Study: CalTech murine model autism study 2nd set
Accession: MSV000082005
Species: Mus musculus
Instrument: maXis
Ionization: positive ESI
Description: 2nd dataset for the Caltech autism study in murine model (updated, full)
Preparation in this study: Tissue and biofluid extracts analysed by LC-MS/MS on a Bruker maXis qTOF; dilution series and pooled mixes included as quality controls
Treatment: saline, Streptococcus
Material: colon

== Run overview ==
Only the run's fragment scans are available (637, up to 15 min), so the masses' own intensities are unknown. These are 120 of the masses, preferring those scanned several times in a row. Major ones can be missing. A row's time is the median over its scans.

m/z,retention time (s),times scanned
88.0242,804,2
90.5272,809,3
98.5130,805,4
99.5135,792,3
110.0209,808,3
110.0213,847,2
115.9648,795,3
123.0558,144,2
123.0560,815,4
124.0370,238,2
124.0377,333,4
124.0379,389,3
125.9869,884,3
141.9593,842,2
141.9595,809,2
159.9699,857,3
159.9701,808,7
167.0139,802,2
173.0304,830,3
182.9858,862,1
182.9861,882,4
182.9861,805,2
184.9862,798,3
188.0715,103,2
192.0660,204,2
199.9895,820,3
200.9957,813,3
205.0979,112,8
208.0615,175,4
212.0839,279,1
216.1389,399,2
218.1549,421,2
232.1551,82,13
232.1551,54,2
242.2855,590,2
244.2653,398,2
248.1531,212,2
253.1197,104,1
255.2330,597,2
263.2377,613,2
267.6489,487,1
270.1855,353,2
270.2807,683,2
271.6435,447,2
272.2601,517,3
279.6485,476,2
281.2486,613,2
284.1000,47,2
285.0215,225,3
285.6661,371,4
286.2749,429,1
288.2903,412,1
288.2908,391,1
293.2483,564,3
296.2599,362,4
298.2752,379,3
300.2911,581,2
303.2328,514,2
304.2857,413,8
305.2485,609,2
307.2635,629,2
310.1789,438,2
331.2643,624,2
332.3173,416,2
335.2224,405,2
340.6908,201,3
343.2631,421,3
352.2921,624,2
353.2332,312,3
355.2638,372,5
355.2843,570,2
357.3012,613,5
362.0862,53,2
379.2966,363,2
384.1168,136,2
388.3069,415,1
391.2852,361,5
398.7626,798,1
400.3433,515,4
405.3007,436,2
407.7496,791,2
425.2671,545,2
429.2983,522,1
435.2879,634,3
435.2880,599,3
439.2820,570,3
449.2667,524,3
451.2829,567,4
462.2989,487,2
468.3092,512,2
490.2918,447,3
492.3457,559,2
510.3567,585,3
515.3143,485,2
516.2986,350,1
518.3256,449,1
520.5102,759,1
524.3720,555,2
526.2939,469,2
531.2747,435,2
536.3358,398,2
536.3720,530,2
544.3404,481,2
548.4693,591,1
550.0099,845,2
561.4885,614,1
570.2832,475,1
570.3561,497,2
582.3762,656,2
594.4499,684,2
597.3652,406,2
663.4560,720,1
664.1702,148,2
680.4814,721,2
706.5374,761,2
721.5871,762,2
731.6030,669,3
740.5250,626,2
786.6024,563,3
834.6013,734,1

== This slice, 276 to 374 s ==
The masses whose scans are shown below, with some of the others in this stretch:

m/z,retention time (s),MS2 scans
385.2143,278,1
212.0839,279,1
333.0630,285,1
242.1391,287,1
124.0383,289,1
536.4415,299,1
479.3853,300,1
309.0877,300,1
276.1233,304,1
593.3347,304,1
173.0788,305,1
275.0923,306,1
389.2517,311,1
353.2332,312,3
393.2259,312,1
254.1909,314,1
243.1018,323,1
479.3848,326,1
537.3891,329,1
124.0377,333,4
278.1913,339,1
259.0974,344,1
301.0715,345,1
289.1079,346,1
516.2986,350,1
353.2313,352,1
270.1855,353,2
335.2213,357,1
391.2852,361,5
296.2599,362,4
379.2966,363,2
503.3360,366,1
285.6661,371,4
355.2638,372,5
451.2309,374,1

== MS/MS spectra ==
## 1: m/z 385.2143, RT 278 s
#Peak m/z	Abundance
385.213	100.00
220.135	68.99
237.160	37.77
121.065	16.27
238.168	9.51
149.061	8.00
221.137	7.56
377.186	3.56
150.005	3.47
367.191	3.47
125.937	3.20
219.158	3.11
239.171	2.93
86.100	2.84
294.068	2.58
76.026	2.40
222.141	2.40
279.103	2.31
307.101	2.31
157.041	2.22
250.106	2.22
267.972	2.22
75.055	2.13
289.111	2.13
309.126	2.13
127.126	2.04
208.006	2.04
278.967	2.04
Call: The ion is C22H29N2O4+.

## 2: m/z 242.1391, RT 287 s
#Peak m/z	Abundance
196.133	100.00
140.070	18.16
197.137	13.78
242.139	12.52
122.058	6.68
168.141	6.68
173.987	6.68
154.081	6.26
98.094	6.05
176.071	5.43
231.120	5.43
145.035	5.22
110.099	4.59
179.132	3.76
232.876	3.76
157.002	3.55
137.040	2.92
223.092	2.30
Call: Best ion formula, uncertain: C12H20NO4+.

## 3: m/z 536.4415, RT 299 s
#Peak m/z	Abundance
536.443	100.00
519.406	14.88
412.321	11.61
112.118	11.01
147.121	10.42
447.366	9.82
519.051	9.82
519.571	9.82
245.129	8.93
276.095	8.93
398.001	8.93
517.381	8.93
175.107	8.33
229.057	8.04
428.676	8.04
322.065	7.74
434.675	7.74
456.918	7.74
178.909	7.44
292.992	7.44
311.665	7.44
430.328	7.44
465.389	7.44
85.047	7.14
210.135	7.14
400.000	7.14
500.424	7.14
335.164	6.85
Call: Precursor loses 2 H2O to 500.424. Best ion formula, uncertain: C31H58N3O4+. This scan alone may not settle the call.

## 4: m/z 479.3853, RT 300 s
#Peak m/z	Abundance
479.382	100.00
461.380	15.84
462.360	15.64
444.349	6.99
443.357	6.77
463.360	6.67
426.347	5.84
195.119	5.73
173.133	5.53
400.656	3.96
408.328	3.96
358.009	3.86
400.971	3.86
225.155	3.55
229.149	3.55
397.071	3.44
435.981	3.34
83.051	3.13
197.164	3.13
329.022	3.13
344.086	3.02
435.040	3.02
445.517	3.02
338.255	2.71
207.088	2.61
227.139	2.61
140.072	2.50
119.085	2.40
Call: Precursor loses NH3 to 462.360, H2O + NH3 to 444.349. Small ions: 173.133 C13H17+, 140.072 C7H10NO2+.

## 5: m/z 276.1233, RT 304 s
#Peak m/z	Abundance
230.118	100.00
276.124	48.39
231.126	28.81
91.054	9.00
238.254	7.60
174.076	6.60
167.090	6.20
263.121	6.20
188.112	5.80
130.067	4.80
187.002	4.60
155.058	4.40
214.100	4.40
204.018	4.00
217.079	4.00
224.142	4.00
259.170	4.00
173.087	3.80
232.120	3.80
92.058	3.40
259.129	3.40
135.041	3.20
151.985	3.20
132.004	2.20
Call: Precursor loses CH2O2 to 230.118. Best ion formula, uncertain: C15H18NO4+.

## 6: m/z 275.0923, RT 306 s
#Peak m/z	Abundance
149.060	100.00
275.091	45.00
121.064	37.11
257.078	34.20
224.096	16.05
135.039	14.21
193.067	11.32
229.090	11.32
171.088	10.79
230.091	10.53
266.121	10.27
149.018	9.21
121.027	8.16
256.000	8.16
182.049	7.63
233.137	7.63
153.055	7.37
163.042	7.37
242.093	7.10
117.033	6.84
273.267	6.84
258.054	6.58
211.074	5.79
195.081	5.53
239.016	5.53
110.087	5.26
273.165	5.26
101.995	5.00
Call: Assigned product ions: 195.081 C14H11O+, 153.055 C8H9O3+, 149.060 C9H9O2+. Best ion formula, uncertain: C15H15O5+.

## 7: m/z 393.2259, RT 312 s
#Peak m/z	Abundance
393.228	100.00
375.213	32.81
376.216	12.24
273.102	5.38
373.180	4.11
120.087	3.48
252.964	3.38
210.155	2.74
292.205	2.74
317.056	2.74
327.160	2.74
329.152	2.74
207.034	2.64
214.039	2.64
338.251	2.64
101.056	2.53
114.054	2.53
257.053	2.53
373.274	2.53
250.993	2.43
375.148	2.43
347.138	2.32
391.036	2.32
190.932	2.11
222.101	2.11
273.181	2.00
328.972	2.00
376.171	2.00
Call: Best ion formula, uncertain: C20H34NaO6+.

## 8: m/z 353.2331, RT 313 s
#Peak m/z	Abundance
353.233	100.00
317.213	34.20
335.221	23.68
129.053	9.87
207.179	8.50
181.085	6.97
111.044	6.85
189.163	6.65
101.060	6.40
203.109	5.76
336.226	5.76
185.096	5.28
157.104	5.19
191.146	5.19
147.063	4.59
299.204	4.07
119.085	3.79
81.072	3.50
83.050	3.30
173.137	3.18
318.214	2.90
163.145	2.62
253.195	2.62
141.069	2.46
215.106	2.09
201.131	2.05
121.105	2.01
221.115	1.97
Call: Precursor loses 2 H2O to 317.213, 3 H2O to 299.204. The ion is C20H33O5+. This scan alone may not settle the call.

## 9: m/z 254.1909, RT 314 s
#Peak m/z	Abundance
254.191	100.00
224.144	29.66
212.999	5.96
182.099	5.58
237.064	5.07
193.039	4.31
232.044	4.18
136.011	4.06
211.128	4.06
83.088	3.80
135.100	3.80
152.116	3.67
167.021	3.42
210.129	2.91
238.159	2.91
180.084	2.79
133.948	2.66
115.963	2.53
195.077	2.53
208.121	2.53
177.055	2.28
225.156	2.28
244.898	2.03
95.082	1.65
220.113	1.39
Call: Peaks explained: 238.159 C17H20N+, 224.144 C16H18N+, 210.129 C15H16N+. Best ion formula, uncertain: C18H24N+.

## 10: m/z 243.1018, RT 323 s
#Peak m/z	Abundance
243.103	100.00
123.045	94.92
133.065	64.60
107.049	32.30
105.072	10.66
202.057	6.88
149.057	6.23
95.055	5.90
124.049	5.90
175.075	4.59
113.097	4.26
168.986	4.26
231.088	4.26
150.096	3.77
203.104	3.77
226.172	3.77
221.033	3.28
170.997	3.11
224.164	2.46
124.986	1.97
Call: Ion C15H15O3+, likely [M+H]+ of C15H14O3; structure open. This scan alone may not settle the call.
Candidates for C15H14O3 [M+H]+, with the chance of each: Equol, Oc1ccc(C2COc3cc(O)ccc3C2)cc1 (30%); 3-(3-hydroxyphenyl)-3,4-dihydro-2H-1-benzopyran-7-ol, Oc1cccc(C2COc3cc(O)ccc3C2)c1 (3%); not listed (67%)

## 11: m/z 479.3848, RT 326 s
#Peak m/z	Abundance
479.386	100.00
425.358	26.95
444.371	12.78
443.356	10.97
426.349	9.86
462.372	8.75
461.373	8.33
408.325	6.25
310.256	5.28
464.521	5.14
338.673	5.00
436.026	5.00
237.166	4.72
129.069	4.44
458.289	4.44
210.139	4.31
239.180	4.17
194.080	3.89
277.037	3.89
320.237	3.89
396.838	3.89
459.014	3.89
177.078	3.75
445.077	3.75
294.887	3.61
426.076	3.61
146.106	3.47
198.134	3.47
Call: Best ion formula, uncertain: C28H51N2O4+.

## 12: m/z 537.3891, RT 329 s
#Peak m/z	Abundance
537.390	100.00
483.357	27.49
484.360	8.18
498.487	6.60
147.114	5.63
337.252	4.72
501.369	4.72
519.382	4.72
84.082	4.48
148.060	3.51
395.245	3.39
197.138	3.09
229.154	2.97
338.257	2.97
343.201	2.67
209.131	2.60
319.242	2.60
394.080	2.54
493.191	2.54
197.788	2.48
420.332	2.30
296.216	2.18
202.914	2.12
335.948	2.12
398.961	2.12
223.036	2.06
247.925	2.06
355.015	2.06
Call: Precursor loses H2O to 519.382, 2 H2O to 501.369, 3 H2O to 483.357. Ion C30H53N2O6+, likely [M+H]+ of C30H52N2O6; structure open. Likely class: Steroids and steroid derivatives.
Candidates for C30H52N2O6 [M+H]+, with the chance of each: Lys-CA, CC(CCC(=O)NC(CCCCN)C(=O)O)C1CCC2C3C(O)CC4CC(O)CCC4(C)C3CC(O)C12C (21%); not listed (79%)

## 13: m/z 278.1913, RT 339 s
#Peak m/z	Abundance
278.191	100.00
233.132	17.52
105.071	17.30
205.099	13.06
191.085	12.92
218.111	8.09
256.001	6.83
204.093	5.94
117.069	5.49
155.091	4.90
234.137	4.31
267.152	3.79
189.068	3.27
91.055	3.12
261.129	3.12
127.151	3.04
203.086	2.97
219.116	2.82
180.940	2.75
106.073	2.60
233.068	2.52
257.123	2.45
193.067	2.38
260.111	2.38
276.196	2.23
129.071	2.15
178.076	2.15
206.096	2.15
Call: The ion is C20H24N+.

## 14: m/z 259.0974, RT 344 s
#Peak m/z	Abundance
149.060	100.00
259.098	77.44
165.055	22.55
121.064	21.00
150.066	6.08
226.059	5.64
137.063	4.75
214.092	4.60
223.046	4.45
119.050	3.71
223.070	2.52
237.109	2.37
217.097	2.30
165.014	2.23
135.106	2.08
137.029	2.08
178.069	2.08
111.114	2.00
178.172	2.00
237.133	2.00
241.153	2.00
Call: The ion is C15H15O4+. This scan alone may not settle the call.
Candidates for C15H14O4 [M+H]+, with the chance of each: O-Desmethylangolensin, CC(C(=O)c1ccc(O)cc1O)c1ccc(O)cc1 (17%); Ononetin, COc1ccc(CC(=O)c2ccc(O)cc2O)cc1 (4%); not listed (79%)

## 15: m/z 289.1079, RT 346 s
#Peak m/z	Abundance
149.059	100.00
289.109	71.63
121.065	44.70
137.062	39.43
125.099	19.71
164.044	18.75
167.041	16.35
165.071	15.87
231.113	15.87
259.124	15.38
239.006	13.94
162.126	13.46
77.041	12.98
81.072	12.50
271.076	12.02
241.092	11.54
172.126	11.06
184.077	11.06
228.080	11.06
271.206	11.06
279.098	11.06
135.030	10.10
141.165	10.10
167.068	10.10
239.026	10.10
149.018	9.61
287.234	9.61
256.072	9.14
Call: Fragment formulas: 165.071 C13H9+, 135.030 C4H7O5+, 121.065 C8H9O+. Best ion formula, uncertain: C16H17O5+.

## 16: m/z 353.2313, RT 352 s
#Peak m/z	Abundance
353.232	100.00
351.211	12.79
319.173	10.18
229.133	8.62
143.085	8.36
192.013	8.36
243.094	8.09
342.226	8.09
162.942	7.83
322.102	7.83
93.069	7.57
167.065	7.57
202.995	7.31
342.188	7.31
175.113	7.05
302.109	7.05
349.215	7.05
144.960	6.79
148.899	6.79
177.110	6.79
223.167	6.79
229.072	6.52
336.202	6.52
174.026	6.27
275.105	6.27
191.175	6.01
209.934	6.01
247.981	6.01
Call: Best ion formula, uncertain: C20H33O5+. This scan alone may not settle the call.

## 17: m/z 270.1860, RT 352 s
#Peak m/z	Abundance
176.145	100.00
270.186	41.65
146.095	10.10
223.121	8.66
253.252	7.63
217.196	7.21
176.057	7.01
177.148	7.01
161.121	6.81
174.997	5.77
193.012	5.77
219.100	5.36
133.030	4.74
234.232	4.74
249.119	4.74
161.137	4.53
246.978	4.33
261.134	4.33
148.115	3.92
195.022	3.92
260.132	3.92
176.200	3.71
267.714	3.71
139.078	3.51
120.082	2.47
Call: Best ion formula, uncertain: C18H24NO+.

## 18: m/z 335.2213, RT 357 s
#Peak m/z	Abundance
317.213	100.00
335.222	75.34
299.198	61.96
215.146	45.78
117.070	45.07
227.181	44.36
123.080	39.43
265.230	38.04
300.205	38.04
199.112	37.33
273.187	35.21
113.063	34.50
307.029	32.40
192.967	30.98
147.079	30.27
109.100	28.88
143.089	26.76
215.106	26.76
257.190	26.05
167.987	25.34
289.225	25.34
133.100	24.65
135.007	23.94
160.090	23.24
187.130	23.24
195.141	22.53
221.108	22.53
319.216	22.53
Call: Precursor loses H2O to 317.213. The ion is C20H31O4+. Some main peaks are unassigned, so the spectrum may be mixed.

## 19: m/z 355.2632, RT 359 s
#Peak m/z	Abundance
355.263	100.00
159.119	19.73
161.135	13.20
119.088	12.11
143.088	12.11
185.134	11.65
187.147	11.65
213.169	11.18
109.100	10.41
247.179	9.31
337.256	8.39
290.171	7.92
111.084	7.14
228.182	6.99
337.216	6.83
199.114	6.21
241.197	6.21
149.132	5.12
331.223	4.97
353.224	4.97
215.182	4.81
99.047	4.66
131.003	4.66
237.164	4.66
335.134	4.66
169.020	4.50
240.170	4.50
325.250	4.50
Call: Assigned product ions: 185.134 C14H17+, 159.119 C12H15+. The ion is C24H35O2+.

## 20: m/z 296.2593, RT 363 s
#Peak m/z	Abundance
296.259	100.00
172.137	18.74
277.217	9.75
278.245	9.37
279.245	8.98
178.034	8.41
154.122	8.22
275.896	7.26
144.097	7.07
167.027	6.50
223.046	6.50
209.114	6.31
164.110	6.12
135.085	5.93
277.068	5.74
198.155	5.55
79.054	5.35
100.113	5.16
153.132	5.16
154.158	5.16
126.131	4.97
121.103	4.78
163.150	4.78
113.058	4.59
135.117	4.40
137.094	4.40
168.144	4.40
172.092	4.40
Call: Fragment formulas: 135.117 C10H15+, 121.103 C9H13+, 100.113 C6H14N+, 79.054 C6H7+. Best ion formula, uncertain: C18H34NO2+.

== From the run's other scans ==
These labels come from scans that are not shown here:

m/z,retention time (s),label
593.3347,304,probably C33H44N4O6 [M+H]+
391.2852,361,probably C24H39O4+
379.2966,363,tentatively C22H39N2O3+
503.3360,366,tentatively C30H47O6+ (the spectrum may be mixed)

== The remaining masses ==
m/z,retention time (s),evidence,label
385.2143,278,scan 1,C22H29N2O4+
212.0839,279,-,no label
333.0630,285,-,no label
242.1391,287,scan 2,tentatively C12H20NO4+
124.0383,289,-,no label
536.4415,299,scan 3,tentatively C31H58N3O4+
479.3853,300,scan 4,no label
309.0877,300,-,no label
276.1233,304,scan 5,tentatively C15H18NO4+
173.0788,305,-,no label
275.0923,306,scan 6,tentatively C15H15O5+
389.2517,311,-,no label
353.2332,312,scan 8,probably C20H33O5+
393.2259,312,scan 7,tentatively C20H34NaO6+
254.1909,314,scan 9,tentatively C18H24N+
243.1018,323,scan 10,probably C15H14O3 [M+H]+
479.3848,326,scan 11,tentatively C28H51N2O4+
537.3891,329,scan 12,probably C30H52N2O6 [M+H]+
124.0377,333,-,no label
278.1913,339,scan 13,probably C20H24N+
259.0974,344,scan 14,probably C15H15O4+
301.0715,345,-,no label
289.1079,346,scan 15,tentatively C16H17O5+
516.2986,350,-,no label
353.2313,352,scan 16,tentatively C20H33O5+
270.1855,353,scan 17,tentatively C18H24NO+
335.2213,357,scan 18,probably C20H31O4+ (the spectrum may be mixed)
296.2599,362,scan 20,tentatively C18H34NO2+
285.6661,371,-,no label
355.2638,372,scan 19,probably C24H35O2+
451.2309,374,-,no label